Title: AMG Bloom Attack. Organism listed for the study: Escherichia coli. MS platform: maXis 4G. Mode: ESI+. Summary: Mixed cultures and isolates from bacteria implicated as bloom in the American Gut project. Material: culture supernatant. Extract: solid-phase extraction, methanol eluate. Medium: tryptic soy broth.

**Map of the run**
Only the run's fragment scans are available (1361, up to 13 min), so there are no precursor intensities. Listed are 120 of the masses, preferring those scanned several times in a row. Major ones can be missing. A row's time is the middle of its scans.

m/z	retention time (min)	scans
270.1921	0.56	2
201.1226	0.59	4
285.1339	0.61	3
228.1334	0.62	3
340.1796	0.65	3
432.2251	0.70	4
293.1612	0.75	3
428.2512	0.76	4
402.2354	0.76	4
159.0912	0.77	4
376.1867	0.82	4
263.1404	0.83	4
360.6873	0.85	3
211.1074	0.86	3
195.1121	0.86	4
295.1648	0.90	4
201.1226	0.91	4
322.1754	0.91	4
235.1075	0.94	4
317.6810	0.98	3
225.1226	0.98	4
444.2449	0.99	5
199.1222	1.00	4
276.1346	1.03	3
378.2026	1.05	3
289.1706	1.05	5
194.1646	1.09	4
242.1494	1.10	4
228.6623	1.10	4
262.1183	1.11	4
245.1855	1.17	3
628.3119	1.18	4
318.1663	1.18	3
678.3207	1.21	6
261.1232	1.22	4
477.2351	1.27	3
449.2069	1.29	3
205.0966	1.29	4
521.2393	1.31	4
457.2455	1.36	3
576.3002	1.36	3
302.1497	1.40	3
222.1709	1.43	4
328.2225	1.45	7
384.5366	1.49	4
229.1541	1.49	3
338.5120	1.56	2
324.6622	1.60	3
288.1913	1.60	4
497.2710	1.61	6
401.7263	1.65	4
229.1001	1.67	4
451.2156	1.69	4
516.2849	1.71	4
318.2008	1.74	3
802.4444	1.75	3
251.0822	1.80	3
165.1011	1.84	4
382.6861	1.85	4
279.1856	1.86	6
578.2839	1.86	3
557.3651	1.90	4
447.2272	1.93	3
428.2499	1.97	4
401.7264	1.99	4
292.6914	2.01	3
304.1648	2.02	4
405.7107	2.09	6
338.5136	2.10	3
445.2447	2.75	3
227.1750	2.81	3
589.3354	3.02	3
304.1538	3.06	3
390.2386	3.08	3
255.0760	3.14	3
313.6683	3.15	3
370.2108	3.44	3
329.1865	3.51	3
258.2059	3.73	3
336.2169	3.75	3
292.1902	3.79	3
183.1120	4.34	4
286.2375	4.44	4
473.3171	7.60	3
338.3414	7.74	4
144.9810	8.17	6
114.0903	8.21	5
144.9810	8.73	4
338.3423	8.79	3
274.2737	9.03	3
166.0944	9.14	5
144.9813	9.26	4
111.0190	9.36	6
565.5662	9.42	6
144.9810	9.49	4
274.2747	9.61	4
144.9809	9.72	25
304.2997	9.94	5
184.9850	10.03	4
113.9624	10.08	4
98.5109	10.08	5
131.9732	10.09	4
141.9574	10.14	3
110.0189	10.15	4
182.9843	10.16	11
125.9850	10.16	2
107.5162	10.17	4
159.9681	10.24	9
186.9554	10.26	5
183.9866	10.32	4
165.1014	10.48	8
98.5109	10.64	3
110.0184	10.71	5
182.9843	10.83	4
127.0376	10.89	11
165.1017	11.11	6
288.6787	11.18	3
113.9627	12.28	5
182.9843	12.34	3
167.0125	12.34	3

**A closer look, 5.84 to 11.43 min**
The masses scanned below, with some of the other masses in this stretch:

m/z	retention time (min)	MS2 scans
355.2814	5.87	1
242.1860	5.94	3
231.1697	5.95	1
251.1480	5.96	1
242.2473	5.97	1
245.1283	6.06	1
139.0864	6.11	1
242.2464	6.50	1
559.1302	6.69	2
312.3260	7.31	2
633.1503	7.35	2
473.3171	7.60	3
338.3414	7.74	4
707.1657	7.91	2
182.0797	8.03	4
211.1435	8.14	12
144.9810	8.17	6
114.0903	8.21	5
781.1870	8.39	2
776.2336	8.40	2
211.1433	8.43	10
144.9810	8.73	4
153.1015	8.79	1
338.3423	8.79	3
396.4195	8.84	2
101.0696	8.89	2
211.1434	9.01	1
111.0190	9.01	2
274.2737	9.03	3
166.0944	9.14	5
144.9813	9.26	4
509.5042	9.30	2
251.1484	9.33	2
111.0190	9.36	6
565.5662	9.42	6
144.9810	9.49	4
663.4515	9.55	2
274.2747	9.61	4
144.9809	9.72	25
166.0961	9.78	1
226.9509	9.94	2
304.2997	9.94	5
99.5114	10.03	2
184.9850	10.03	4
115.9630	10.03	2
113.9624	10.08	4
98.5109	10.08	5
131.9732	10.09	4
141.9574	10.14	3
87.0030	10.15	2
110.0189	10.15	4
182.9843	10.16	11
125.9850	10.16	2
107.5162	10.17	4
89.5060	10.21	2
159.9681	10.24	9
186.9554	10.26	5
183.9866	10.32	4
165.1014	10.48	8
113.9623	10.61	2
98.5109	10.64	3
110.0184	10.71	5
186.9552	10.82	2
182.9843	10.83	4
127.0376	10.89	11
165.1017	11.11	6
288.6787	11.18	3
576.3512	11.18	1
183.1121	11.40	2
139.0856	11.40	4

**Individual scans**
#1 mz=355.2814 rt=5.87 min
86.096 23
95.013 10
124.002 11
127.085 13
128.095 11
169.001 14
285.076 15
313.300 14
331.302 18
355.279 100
Small ions: 95.013 C5H3O2+, 86.096 C5H12N+. Often a marker: 86.096 (leucine or isoleucine immonium); isomers are possible.

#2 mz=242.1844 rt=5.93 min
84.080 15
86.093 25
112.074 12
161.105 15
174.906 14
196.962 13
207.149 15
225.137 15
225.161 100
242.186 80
Ion formula probably C12H24N3O2+. This scan alone may not settle the call.

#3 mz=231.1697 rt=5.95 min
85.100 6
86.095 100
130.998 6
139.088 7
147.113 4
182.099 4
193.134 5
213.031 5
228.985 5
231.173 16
Likely formula C11H22N2O3 ([M+H]+, ion C11H23N2O3+). (p = 0.79). Class: Carboxylic acids and derivatives.
Peaks: 147.113: C6H15N2O2+; 86.095: C5H12N+; 85.100: C6H13+

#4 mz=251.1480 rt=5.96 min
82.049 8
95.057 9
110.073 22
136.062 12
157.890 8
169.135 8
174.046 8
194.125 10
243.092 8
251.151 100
Ion formula probably C12H19N4O2+. This scan alone may not settle the call.

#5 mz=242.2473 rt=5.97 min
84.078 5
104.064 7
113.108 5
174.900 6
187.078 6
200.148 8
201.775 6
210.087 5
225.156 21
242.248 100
No confident match or formula.

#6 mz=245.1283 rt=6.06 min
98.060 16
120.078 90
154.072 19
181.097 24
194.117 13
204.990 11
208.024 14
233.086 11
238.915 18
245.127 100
Ion formula probably C14H17N2O2+.

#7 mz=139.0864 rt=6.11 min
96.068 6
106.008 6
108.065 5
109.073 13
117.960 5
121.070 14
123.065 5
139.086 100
Ion formula C7H11N2O+; adduct and structure open. This scan alone may not settle the call.

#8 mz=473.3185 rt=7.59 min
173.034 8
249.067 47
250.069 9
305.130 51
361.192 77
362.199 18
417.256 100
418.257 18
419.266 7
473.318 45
Likely formula C29H45O3P ([M+H]+, ion C29H46O3P+). (p = 0.91). Class: Benzene and substituted derivatives.
Structure candidates for C29H45O3P [M+H]+, most likely first: CC(C)(C)c1ccc(OP(C)(=O)Oc2ccc(C(C)(C)C)cc2C(C)(C)C)c(C(C)(C)C)c1, p=25%; bis(2,4-ditert-butylphenyl) methyl phosphite, COP(Oc1ccc(C(C)(C)C)cc1C(C)(C)C)Oc1ccc(C(C)(C)C)cc1C(C)(C)C, p=14%; Cc1cc(C(C)(C)C)c(OP(O)Oc2ccc(C(C)(C)C)cc2C(C)(C)C)c(C(C)(C)C)c1, p=11%; other, p=50%
Peaks: 473.318: C29H46O3P+ (precursor); 419.266: C25H40O3P+; 417.256: C25H38O3P+; 361.192: C21H30O3P+; 305.130: C17H22O3P+; 173.034: C7H10O3P+

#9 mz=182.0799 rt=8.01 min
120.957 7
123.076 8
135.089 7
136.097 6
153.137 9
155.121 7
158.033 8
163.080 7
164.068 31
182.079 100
Ion formula C9H12NO3+; adduct and structure open. This scan alone may not settle the call.

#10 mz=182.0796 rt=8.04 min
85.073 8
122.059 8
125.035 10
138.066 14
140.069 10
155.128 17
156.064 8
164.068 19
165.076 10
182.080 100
Ion formula probably C9H12NO3+. This scan alone may not settle the call. (p = 0.80).
Structure candidates for C9H11NO3 [M+H]+, most likely first: (NE)-N-[(3,4-dimethoxyphenyl)methylidene]hydroxylamine, COc1ccc(C=NO)cc1OC, p=5%; 4-acetyl-3,5-dimethyl-1H-pyrrole-2-carboxylic acid, CC(=O)c1c(C)[nH]c(C(=O)O)c1C, p=5%; CC1=C(C=O)C(=O)N2CCCC12O, p=3%; other, p=87%
Peaks: 182.080: C9H12NO3+ (precursor); 164.068: C9H10NO2+; 156.064: C7H10NO3+; 140.069: C7H10NO2+; 122.059: C7H8NO+

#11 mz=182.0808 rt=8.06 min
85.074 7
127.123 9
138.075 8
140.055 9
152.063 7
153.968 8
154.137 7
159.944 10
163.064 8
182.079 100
Ion formula C9H12NO3+; adduct and structure open. This scan alone may not settle the call.

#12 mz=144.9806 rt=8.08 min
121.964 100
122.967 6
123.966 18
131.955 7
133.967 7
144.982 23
Ion formula probably C2H7ClO3P+. This scan alone may not settle the call. Much of the strong signal is not assigned to this ion.

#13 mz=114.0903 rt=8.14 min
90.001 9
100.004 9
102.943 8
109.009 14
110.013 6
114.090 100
Ion formula probably C6H12NO+. This scan alone may not settle the call.

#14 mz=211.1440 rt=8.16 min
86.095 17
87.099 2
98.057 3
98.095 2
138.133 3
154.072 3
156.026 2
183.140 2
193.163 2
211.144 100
Ion formula probably C11H19N2O2+. (p = 0.62).
Peaks: 211.144: C11H19N2O2+ (precursor); 98.095: C6H12N+; 86.095: C5H12N+

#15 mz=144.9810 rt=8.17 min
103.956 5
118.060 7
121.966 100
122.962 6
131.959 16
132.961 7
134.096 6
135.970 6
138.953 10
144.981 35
Reads as inorganic or metal-containing ion. (p = 0.80)

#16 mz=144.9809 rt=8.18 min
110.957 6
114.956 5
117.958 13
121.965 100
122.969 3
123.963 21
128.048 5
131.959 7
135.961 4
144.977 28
Reads as inorganic or metal-containing ion. (p = 0.80)

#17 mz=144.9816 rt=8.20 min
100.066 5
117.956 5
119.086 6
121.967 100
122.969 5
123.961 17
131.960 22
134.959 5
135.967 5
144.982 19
Reads as inorganic or metal-containing ion. (p = 0.80)

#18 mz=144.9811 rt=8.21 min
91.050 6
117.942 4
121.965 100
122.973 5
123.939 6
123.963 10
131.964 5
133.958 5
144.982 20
Reads as inorganic or metal-containing ion. (p = 0.80)

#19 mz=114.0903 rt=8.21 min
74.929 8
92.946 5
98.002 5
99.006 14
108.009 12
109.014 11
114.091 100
Ion formula C6H12NO+; adduct and structure open. This scan alone may not settle the call.

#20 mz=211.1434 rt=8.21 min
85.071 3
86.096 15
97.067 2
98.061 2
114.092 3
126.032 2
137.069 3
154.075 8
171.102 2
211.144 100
Ion formula probably C11H19N2O2+. (p = 0.77).
Structure candidates for C11H18N2O2 [M+H]+, most likely first: CCCCC1NC(=O)C2CCCN2C1=O, p=11%; Cyclo(proline-leucine), CC(C)CC1NC(=O)C2CCCN2C1=O, p=10%; other, p=79%
Peaks: 211.144: C11H19N2O2+ (precursor); 137.069: C7H9N2O+; 114.092: C6H12NO+; 98.061: C5H8NO+; 86.096: C5H12N+

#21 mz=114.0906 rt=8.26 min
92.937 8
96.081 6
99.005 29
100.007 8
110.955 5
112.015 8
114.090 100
Ion formula probably C6H12NO+. This scan alone may not settle the call.

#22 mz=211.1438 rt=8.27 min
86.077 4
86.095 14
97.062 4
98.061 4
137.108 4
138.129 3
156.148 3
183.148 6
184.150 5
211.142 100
Tentatively Cyclo(proline-leucine), CC(C)CC1NC(=O)C2CCCN2C1=O or a related isomer (C11H18N2O2, [M+H]+).

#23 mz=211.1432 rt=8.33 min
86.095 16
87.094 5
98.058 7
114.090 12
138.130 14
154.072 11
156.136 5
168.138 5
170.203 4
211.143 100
Tentatively Cyclo(proline-leucine), CC(C)CC1NC(=O)C2CCCN2C1=O or a related isomer (C11H18N2O2, [M+H]+). (p = 0.60).
Structure candidates for C11H18N2O2 [M+H]+, most likely first: Cyclo(proline-leucine), CC(C)CC1NC(=O)C2CCCN2C1=O, p=39%; CCCCC1NC(=O)C2CCCN2C1=O, p=5%; other, p=56%
Peaks: 211.143: C11H19N2O2+ (precursor); 168.138: C10H18NO+; 156.136: C9H18NO+; 114.090: C6H12NO+; 98.058: C5H8NO+; 86.095: C5H12N+

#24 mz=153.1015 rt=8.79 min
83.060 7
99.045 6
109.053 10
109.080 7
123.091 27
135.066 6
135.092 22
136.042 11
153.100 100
Ion formula C8H13N2O+; adduct and structure open. (p = 0.99).
Peaks: 153.100: C8H13N2O+ (precursor); 135.092: C8H11N2+; 123.091: C7H11N2+; 83.060: C4H7N2+

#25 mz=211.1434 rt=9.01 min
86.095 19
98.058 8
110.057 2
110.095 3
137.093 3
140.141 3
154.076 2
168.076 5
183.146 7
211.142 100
Ion formula C11H19N2O2+; adduct and structure open. (p = 0.93). Class: Carboxylic acids and derivatives.
Structure candidates for C11H18N2O2 [M+H]+, most likely first: Cyclo(proline-leucine), CC(C)CC1NC(=O)C2CCCN2C1=O, p=16%; CCCCC1NC(=O)C2CCCN2C1=O, p=3%; other, p=81%
Peaks: 211.142: C11H19N2O2+ (precursor); 140.141: C9H18N+; 110.095: C7H12N+; 98.058: C5H8NO+; 86.095: C5H12N+

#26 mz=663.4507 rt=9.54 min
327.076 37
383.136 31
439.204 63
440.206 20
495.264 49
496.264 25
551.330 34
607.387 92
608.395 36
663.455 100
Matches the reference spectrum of Tris(2,4-di-tert-butylphenyl)phosphate. Formula C42H63O4P, ion [M+H]+, structure CC(C)(C)c1ccc(OP(=O)(Oc2ccc(C(C)(C)C)cc2C(C)(C)C)Oc2ccc(C(C)(C)C)cc2C(C)(C)C)c(C(C)(C)C)c1. (Organic phosphoric acids and derivatives).
Peaks: 663.455: C42H64O4P+ (precursor); 607.387: C38H56O4P+; 551.330: C34H48O4P+; 495.264: C30H40O4P+; 439.204: C26H32O4P+; 383.136: C22H24O4P+

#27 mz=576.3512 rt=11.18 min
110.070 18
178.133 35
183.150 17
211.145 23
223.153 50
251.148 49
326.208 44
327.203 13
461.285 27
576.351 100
Likely formula C28H45N7O6 ([M+H]+, ion C28H46N7O6+). (p = 0.92). Class: Polypeptides.
Structure candidates for C28H45N7O6 [M+H]+, most likely first: CC(C)CC(NC(=O)C1CCCN1C(=O)C(CC(C)C)NC(=O)C(N)Cc1cnc[nH]1)C(=O)N1CCCC1C(=O)O, p=13%; CCC(C)C(NC(=O)C1CCCN1C(=O)C(NC(=O)C(N)Cc1cnc[nH]1)C(C)CC)C(=O)N1CCCC1C(=O)O (in silico), p=4%; CCC(C)C(NC(=O)C(N)Cc1cnc[nH]1)C(=O)N1CCCC1C(=O)NC(CC(C)C)C(=O)N1CCCC1C(=O)O (in silico), p=3%; other, p=80%
Peaks: 576.351: C28H46N7O6+ (precursor); 211.145: C16H19+; 178.133: C10H16N3+; 110.070: C5H8N3+

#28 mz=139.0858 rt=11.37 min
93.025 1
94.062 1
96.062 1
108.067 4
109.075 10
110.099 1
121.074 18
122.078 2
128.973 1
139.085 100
Likely formula C7H10N2O ([M+H]+, ion C7H11N2O+). (p = 0.90).
Structure candidates for C7H10N2O [M+H]+, most likely first: 2-(3-methylpyrazin-2-yl)ethanol, Cc1nccnc1CCO, p=15%; 2-(6-methylpyrazin-2-yl)ethanol, Cc1cncc(CCO)n1, p=15%; 2-(5-methylpyrazin-2-yl)ethanol, Cc1cnc(CCO)cn1, p=5%; 3-(2-methyl-1H-imidazol-5-yl)prop-2-en-1-ol, Cc1ncc(C=CCO)[nH]1, p=3%; other, p=62%
Peaks: 139.085: C7H11N2O+ (precursor); 121.074: C7H9N2+; 109.075: C6H9N2+

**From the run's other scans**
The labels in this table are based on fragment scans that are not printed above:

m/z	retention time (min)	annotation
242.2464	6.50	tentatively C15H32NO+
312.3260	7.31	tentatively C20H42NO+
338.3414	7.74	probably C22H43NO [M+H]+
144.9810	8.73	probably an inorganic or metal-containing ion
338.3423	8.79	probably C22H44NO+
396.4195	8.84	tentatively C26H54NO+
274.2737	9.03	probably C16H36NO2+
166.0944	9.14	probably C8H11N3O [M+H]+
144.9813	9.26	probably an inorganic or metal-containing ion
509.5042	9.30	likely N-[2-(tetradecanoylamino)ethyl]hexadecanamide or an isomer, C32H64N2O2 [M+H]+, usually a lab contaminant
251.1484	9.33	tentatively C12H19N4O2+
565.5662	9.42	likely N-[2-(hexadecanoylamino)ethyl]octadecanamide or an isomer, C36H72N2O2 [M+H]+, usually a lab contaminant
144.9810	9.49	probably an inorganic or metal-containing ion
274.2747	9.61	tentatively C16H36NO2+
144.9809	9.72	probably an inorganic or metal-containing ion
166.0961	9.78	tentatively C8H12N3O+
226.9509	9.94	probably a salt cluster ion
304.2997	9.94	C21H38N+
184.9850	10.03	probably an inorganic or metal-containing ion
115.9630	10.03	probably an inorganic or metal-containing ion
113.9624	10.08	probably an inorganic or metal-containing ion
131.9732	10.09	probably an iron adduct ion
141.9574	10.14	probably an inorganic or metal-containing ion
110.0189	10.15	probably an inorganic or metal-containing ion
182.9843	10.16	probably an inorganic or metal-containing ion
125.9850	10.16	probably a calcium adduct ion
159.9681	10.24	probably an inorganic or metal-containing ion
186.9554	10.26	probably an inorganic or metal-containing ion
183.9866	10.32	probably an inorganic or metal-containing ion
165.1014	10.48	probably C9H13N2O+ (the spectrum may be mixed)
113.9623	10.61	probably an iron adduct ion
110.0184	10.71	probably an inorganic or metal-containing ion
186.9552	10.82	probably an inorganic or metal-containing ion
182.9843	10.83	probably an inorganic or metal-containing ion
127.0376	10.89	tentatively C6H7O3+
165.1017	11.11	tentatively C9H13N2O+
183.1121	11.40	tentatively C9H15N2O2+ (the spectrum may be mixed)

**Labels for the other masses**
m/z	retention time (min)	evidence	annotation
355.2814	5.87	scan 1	unknown
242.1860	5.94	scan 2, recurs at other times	tentatively C12H24N3O2+ (perhaps background, or a peak's tail)
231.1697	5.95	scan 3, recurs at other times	probably C11H22N2O3 [M+H]+ (perhaps background, or a peak's tail)
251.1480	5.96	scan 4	tentatively C12H19N4O2+
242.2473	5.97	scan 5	unknown
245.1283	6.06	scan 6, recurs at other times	tentatively C14H17N2O2+ (perhaps background, or a peak's tail)
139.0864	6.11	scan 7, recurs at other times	probably C7H11N2O+ (perhaps background, or a peak's tail)
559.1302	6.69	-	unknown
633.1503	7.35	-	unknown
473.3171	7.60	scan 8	probably C29H45O3P [M+H]+
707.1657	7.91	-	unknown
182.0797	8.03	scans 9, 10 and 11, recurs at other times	probably C9H12NO3+ (perhaps background, or a peak's tail)
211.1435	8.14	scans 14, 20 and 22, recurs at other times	tentatively Cyclo(proline-leucine) or an isomer, C11H18N2O2 [M+H]+ (perhaps background, or a peak's tail)
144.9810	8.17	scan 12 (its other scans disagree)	tentatively C2H7ClO3P+ (the spectrum may be mixed)
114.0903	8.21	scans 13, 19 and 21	tentatively C6H12NO+
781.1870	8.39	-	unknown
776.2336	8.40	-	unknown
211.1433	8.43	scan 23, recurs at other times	tentatively Cyclo(proline-leucine) or an isomer, C11H18N2O2 [M+H]+ (perhaps background, or a peak's tail)
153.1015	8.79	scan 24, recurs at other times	C8H13N2O+ (perhaps background, or a peak's tail)
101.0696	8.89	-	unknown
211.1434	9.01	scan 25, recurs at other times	C11H19N2O2+ (perhaps background, or a peak's tail)
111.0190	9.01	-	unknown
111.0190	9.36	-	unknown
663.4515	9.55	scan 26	putatively Tris(2,4-di-tert-butylphenyl)phosphate, C42H63O4P [M+H]+, usually a lab contaminant
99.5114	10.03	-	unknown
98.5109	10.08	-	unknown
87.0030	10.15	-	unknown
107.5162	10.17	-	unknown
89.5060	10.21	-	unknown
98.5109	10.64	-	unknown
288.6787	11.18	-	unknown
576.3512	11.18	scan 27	probably C28H45N7O6 [M+H]+
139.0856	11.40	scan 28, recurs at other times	probably C7H10N2O [M+H]+ (perhaps background, or a peak's tail)